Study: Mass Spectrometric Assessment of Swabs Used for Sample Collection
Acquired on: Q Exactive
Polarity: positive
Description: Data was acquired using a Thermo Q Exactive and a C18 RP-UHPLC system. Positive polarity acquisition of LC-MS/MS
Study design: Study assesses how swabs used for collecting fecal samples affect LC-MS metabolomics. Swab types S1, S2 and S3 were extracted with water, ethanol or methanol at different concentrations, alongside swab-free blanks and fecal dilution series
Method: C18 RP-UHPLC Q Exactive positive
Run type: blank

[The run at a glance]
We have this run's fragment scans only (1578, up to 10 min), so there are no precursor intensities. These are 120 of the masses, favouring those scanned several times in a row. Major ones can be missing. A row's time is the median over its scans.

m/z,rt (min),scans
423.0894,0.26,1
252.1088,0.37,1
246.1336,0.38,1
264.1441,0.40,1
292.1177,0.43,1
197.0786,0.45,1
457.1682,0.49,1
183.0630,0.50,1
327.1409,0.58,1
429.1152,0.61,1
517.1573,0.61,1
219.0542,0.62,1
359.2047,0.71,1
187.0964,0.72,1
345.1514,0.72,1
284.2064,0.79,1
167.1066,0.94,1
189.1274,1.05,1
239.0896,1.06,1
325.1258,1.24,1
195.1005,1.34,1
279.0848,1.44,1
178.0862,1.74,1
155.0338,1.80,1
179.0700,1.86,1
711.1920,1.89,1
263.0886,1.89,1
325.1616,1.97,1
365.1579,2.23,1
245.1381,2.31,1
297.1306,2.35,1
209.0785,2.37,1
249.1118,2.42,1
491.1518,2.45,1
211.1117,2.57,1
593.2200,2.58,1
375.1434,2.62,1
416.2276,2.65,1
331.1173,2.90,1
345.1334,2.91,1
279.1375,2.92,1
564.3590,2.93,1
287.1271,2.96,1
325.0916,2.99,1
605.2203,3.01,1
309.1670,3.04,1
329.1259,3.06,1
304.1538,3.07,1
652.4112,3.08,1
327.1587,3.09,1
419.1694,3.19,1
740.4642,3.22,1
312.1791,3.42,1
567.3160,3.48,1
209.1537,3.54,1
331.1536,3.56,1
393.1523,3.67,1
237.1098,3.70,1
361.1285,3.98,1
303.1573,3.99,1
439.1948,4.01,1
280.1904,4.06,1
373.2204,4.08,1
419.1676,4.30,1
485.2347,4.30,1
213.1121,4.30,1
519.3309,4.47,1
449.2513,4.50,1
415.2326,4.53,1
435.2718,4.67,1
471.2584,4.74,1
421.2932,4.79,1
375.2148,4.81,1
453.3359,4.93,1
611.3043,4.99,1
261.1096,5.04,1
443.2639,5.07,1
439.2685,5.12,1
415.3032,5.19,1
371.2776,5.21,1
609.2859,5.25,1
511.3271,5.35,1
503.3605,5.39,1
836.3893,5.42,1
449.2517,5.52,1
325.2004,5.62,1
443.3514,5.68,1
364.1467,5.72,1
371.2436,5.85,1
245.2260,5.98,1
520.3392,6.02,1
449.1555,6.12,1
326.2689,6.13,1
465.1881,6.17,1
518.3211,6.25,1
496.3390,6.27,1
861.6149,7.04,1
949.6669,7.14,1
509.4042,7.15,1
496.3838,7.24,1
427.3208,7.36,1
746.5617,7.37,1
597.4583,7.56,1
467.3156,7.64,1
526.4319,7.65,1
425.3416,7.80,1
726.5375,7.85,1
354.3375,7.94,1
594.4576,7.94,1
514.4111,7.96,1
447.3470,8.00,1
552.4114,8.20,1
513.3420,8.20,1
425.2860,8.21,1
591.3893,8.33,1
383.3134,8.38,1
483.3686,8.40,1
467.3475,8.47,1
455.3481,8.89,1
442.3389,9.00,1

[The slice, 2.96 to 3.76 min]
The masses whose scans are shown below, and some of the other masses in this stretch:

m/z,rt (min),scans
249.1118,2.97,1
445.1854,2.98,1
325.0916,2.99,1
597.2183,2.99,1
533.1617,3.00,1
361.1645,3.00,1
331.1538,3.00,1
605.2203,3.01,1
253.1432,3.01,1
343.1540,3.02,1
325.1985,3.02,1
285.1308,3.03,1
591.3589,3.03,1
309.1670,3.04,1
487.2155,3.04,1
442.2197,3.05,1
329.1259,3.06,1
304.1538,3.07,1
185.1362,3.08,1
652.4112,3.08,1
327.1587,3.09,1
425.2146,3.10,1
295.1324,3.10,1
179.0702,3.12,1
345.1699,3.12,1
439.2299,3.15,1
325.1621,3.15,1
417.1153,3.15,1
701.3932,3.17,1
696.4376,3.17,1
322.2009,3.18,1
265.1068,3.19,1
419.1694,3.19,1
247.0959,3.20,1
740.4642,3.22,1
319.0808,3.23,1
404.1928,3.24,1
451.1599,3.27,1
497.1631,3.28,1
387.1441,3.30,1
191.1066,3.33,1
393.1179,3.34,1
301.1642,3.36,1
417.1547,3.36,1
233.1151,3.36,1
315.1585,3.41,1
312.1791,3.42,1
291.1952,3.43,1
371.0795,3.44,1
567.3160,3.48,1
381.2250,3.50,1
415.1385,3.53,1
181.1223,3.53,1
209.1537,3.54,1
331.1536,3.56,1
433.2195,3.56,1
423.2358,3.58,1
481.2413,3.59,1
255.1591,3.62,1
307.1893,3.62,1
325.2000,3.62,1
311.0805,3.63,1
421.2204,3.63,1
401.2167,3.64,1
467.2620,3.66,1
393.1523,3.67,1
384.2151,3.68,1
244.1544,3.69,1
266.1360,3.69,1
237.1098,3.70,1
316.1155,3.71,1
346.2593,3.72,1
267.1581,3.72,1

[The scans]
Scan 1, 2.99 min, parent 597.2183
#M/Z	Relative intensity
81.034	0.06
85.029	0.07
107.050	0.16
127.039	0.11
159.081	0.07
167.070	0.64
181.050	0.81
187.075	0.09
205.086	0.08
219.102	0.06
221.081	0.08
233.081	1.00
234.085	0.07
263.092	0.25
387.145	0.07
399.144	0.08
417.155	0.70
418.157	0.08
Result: Neutral losses: C6H12O6 to 417.155. [M+H]+ of C28H36O14; a weak lead is COc1cc(C(=O)C2COC(c3cc(OC)c(OC4OC(CO)C(O)C(O)C4O)c(OC)c3)C2CO)cc(OC)c1O or something close to it. Confidence 0.51. Class: Lignan glycosides.

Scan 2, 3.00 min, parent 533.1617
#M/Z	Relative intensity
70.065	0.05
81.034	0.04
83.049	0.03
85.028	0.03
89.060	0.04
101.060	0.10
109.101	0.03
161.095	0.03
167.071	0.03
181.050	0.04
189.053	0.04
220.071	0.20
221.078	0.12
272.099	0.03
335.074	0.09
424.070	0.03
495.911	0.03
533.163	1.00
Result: By mass alone: 101.060 C5H9O2+, 89.060 C4H9O2+, 83.049 C5H7O+, 81.034 C5H5O+, 70.065 C4H8N+. Often a marker: 89.060 (polyethylene glycol unit), 70.065 (proline immonium); isomers are possible.

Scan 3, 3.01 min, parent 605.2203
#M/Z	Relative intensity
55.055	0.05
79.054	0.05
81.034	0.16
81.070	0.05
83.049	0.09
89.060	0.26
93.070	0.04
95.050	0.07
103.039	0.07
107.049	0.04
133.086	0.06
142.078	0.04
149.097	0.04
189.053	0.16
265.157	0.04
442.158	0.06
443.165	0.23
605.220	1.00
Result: Tentative composition C28H38NaO13+. Confidence 0.81.
Structure candidates for C28H38O13 [M+Na]+, most likely first: Tortoside B (Manglieside E), COc1cc(C2OCC(Cc3cc(OC)c(OC4OC(CO)C(O)C(O)C4O)c(OC)c3)C2CO)cc(OC)c1O: 13%; 5,5'-Dimethoxylariciresinol 4-O-glucoside, COc1cc(CC2COC(c3cc(OC)c(OC4OC(CO)C(O)C(O)C4O)c(OC)c3)C2CO)cc(OC)c1O: 7%; none of these: 80%

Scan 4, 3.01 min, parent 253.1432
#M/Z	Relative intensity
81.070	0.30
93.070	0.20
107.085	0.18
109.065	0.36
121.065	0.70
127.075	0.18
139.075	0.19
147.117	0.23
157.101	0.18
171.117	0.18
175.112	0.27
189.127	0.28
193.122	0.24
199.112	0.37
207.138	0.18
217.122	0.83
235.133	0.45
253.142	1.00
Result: Neutral losses: H2O to 235.133, 2 H2O to 217.122, 3 H2O to 199.112, CH2O2 + H2O to 189.127. By mass alone: 147.117 C11H15+, 121.065 C8H9O+, 109.065 C7H9O+, 93.070 C7H9+, 81.070 C6H9+.

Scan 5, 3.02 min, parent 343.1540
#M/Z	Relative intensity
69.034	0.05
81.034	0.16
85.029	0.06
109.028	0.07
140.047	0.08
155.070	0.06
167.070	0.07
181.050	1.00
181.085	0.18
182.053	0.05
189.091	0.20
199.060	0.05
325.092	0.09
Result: Fragments: 189.091 C12H13O2+, 181.085 C10H13O3+, 181.050 C9H9O4+. Tentative composition C20H23O5+. Confidence 0.69.

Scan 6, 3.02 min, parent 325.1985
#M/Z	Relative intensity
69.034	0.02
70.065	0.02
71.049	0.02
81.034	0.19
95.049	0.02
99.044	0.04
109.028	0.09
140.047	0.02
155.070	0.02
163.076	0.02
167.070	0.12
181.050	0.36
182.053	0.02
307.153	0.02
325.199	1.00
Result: By mass alone: 109.028 C6H5O2+, 99.044 C5H7O2+, 81.034 C5H5O+, 70.065 C4H8N+, 69.034 C4H5O+.

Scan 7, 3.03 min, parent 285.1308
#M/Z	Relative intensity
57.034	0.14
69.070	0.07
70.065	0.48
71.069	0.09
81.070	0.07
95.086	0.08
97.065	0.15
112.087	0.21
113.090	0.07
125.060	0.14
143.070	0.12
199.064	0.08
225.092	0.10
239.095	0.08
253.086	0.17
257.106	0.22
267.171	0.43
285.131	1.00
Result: By mass alone: 143.070 C7H11O3+, 112.087 C5H10N3+, 97.065 C6H9O+, 70.065 C4H8N+, 57.034 C3H5O+. Often a marker: 70.065 (proline immonium); isomers are possible.

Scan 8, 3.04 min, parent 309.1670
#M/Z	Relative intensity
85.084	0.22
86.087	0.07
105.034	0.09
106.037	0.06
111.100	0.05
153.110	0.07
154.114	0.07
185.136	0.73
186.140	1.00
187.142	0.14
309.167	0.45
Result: Tentative formulas, best first: C21H25S+, score 0.31.

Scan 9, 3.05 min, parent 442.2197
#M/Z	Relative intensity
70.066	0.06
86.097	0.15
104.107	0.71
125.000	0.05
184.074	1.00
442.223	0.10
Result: Assigned ions: 184.074 C5H15NO4P+, 125.000 C2H6O4P+, 104.107 C5H14NO+, 86.097 C5H12N+, 70.066 C4H8N+. C18H37NO9P+; most likely C18H36NO9P as [M+H]+. No structure assigned. Confidence 0.90. Class: Glycerophospholipids.

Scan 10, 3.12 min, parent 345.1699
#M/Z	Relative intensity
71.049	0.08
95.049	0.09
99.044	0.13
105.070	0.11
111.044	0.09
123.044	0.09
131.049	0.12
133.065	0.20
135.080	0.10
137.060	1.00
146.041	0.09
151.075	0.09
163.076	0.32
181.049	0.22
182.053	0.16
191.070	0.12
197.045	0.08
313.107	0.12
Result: C20H25O5+; most likely C20H24O5 as [M+H]+. No structure assigned. Confidence 0.94.
Structure candidates for C20H26O6 [M+H-H2O]+, most likely first: Secoisolariciresinol, COc1cc(CC(CO)C(CO)Cc2ccc(O)c(OC)c2)ccc1O: 12%; none of these: 88%

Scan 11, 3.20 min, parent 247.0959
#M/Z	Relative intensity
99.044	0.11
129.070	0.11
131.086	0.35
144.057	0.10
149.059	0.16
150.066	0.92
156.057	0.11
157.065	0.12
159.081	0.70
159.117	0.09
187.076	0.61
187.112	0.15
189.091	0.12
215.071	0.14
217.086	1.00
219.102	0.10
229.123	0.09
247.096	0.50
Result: The ion is C14H15O4+. Another ion of the same compound would help confirm this. Confidence 0.91.

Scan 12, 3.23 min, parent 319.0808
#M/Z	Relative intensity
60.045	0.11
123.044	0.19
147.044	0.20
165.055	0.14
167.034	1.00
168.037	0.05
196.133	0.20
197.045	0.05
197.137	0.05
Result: C16H15O7+; most likely C16H14O7 as [M+H]+. No structure assigned. Confidence 0.95. Class: Flavonoids.
Structure candidates for C16H14O7 [M+H]+, most likely first: O=Cc1c(O)cc(O)c2c1OC(c1ccc(O)c(O)c1)C(O)C2: 20%; O=Cc1c(O)cc2c(c1O)CC(O)C(c1ccc(O)c(O)c1)O2: 18%; Oc1ccc(C2Oc3cc4c(c(O)c3CC2O)OCO4)cc1O (in silico): 6%; none of these: 56%

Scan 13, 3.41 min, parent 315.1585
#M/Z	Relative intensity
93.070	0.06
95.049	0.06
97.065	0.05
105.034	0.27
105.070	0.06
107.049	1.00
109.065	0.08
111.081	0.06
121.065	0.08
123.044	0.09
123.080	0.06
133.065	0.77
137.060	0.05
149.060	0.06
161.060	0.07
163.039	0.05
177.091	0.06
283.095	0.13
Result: [M+H]+ of C19H22O4; a weak lead is Platyphyllonol, O=C(CCc1ccc(O)cc1)CC(O)CCc1ccc(O)cc1 or something close to it. Confidence 0.54. Class: Diarylheptanoids.
Structure candidates for C19H22O4 [M+H]+, most likely first: Platyphyllonol, O=C(CCc1ccc(O)cc1)CC(O)CCc1ccc(O)cc1: 6%; 7-(3,4-dihydroxyphenyl)-1-(4-hydroxyphenyl)heptan-3-one, O=C(CCCCc1ccc(O)c(O)c1)CCc1ccc(O)cc1: 6%; none of these: 88%

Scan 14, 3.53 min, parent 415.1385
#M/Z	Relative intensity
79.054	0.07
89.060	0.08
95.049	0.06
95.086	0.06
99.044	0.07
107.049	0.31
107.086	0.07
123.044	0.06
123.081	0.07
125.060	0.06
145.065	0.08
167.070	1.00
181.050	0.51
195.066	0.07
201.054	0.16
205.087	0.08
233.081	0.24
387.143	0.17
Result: The ion is C22H23O8+. Confidence 0.99.

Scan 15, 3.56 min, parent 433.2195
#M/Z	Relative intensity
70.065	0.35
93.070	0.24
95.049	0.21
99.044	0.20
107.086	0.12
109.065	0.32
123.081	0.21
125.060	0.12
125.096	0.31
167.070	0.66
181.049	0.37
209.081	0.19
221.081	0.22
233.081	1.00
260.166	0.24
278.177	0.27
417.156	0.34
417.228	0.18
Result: By mass alone: 125.096 C8H13O+, 109.065 C7H9O+, 95.049 C6H7O+, 93.070 C7H9+, 70.065 C4H8N+. Often a marker: 70.065 (proline immonium); isomers are possible.

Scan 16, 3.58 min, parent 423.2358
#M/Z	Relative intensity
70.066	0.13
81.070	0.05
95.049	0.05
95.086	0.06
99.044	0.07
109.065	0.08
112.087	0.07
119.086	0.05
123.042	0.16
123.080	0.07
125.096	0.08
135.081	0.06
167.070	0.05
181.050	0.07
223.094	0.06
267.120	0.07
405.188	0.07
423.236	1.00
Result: By mass alone: 125.096 C8H13O+, 123.080 C8H11O+, 109.065 C7H9O+, 99.044 C5H7O2+, 70.066 C4H8N+. Often a marker: 70.066 (proline immonium); isomers are possible.

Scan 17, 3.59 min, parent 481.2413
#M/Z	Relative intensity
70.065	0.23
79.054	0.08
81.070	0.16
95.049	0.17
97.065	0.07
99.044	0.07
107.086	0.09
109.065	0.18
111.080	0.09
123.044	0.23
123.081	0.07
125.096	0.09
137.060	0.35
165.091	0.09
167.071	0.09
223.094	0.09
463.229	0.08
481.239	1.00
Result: By mass alone: 125.096 C8H13O+, 109.065 C7H9O+, 95.049 C6H7O+, 81.070 C6H9+, 70.065 C4H8N+. Often a marker: 70.065 (proline immonium); isomers are possible.

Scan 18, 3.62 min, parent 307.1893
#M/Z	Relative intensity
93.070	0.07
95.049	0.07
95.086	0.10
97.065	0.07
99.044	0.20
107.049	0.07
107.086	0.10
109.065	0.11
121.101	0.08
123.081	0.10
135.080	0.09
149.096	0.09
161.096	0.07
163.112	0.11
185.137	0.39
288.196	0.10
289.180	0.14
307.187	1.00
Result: Neutral losses: H2O to 289.180. By mass alone: 163.112 C11H15O+, 123.081 C8H11O+, 109.065 C7H9O+, 107.086 C8H11+, 99.044 C5H7O2+.

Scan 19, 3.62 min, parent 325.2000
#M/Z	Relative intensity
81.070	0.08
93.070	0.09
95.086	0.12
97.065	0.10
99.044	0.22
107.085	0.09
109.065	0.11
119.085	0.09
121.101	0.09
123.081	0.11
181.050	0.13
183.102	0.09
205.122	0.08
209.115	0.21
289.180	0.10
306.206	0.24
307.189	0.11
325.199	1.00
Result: Neutral losses: H2O to 307.189, 2 H2O to 289.180. By mass alone: 123.081 C8H11O+, 109.065 C7H9O+, 99.044 C5H7O2+, 97.065 C6H9O+, 95.086 C7H11+.

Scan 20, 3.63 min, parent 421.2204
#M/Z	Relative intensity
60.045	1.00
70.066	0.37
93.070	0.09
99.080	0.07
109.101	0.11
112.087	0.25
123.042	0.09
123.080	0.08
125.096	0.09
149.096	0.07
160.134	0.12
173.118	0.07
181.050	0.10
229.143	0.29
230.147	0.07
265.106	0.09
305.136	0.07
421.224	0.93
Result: By mass alone: 160.134 C8H18NO2+, 112.087 C5H10N3+, 109.101 C8H13+, 70.066 C4H8N+, 60.045 C2H6NO+. Often a marker: 70.066 (proline immonium); isomers are possible.

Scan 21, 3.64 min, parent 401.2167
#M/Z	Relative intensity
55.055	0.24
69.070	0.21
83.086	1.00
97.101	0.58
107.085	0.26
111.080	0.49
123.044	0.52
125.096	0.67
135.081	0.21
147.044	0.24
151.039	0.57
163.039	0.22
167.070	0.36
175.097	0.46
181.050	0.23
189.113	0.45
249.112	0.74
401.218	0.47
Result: By mass alone: 125.096 C8H13O+, 123.044 C7H7O2+, 111.080 C7H11O+, 97.101 C7H13+, 83.086 C6H11+. Tentative formulas, best first: C20H33O8+, score 0.88. If right, neutral C20H32O8, [M+H]+.

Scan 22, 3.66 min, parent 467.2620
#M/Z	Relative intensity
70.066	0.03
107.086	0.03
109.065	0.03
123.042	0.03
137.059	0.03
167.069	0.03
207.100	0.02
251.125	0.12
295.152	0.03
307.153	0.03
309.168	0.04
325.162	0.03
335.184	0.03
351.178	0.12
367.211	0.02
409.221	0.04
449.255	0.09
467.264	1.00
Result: By mass alone: 109.065 C7H9O+, 107.086 C8H11+, 70.066 C4H8N+. Often a marker: 70.066 (proline immonium); isomers are possible.

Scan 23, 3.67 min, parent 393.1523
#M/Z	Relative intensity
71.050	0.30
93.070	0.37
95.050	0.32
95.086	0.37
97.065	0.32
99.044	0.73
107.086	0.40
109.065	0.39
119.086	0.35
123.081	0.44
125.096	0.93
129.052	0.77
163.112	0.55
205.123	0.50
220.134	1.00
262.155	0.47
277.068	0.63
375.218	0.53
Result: By mass alone: 163.112 C11H15O+, 125.096 C8H13O+, 123.081 C8H11O+, 107.086 C8H11+, 99.044 C5H7O2+.

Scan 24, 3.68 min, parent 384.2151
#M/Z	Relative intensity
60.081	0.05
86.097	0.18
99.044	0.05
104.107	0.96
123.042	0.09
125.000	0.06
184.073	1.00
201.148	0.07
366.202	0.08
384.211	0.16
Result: A weak lead: LPC 8:0, C16H34NO7P, [M+H]+. Confidence 0.61.

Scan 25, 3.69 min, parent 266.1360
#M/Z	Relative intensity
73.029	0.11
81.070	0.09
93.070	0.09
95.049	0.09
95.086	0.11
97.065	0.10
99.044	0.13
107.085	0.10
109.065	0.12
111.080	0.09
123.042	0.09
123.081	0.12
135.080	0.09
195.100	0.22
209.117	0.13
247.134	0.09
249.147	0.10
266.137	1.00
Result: C12H21NNaO4+; most likely C12H21NO4 as [M+Na]+. No structure assigned. Confidence 0.91. Class: Carboxylic acids and derivatives. This scan alone may not settle the call.

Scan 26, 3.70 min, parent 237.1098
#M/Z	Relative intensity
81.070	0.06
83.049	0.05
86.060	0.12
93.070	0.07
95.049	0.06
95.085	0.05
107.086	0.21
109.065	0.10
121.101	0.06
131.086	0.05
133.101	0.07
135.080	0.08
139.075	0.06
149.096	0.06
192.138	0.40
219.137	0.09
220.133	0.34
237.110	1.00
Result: The ion is C11H18NaO4+. Another ion of the same compound would help confirm this. Confidence 0.96.

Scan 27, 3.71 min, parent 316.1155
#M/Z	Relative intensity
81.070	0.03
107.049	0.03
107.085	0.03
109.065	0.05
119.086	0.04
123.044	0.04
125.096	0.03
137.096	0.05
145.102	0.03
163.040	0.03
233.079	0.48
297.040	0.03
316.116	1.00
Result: Tentative composition C15H19NNaO5+. Another ion of the same compound would help confirm this. Confidence 0.80.

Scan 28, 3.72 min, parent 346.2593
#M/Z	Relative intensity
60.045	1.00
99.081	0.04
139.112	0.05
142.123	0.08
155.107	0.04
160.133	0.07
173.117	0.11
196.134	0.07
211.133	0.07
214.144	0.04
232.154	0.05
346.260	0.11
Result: By mass alone: 173.117 C9H17O3+, 160.133 C8H18NO2+, 142.123 C8H16NO+, 60.045 C2H6NO+. Tentative formulas, best first: C18H36NO5+, score 0.88. If right, neutral C18H35NO5, [M+H]+.

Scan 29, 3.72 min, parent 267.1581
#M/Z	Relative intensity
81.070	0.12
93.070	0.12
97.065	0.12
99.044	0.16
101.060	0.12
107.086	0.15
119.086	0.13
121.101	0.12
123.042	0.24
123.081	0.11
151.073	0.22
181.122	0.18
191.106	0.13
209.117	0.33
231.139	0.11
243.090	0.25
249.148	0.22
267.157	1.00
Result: Neutral losses: H2O to 249.148, C6H10O4 to 121.101. By mass alone: 121.101 C9H13+, 119.086 C9H11+, 107.086 C8H11+, 99.044 C5H7O2+, 93.070 C7H9+.

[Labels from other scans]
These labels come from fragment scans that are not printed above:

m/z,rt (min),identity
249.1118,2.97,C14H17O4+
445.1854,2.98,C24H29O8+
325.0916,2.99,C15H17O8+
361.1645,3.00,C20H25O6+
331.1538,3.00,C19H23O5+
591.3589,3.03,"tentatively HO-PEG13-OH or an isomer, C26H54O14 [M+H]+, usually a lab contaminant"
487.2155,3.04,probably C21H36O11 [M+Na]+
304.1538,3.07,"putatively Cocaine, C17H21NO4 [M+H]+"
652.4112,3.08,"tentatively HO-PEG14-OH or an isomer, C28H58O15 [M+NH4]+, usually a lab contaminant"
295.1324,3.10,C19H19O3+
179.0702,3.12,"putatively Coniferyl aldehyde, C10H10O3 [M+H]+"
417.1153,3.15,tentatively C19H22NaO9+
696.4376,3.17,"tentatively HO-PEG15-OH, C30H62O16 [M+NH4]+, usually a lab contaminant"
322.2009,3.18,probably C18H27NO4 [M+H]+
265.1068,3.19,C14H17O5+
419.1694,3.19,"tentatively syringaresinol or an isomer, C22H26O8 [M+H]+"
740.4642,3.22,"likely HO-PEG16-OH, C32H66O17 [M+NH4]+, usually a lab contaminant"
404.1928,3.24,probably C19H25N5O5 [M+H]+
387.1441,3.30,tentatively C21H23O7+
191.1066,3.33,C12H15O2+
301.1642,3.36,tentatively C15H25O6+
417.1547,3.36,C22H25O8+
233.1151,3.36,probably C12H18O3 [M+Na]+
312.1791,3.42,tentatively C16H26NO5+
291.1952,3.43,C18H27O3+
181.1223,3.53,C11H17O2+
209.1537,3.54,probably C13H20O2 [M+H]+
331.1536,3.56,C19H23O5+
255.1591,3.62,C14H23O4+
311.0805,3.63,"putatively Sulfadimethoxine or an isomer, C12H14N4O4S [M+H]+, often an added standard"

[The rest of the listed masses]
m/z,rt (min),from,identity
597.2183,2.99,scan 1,"tentatively COc1cc(C(=O)C2COC(c3cc(OC)c(OC4OC(CO)C(O)C(O)C4O)c(OC)c3)C2CO)cc(OC)c1O or an isomer, C28H36O14 [M+H]+"
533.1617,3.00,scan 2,not assigned
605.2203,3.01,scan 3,tentatively C28H38NaO13+
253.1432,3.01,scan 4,not assigned
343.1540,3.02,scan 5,tentatively C20H23O5+
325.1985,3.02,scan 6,not assigned
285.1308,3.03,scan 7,not assigned
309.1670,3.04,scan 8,not assigned
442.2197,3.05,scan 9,probably C18H36NO9P [M+H]+
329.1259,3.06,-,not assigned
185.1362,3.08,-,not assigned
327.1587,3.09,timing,probably [M+H-H2O]+ of the molecule that gives 345.1699 (C20H24O5)
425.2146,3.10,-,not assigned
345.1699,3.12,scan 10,probably C20H24O5 [M+H]+
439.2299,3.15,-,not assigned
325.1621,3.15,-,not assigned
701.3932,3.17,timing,"probably [M+Na]+ of the molecule that gives 696.4376 (tentatively HO-PEG15-OH), usually a lab contaminant"
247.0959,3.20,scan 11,probably C14H15O4+
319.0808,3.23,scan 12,probably C16H14O7 [M+H]+
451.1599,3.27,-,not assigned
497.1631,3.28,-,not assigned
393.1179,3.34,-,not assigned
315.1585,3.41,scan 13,"tentatively Platyphyllonol or an isomer, C19H22O4 [M+H]+"
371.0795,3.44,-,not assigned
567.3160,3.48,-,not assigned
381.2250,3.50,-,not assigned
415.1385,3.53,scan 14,C22H23O8+
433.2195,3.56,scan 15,not assigned
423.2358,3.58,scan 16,not assigned
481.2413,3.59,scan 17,not assigned
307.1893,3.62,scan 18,not assigned
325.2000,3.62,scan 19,not assigned
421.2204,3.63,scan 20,not assigned
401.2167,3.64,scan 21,not assigned
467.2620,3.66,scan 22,not assigned
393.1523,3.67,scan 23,not assigned
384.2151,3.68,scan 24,"tentatively LPC 8:0, C16H34NO7P [M+H]+"
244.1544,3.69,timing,probably [M+H]+ of the molecule that gives 266.1360 (C12H21NO4)
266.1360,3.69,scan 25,probably C12H21NO4 [M+Na]+
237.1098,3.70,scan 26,probably C11H18NaO4+
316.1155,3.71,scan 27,tentatively C15H19NNaO5+
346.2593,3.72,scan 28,not assigned
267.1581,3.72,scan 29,not assigned

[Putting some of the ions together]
- At 3.12 min, 2 masses probably come from one molecule, C20H24O5: 345.1699 [M+H]+ and 327.1587 [M+H-H2O]+.
- At 3.17 min, 2 masses probably come from one molecule, tentatively HO-PEG15-OH (C30H62O16), usually a lab contaminant: 696.4376 [M+NH4]+ and 701.3932 [M+Na]+.
- At 3.69 min, 2 masses probably come from one molecule, C12H21NO4: 266.1360 [M+Na]+ and 244.1544 [M+H]+.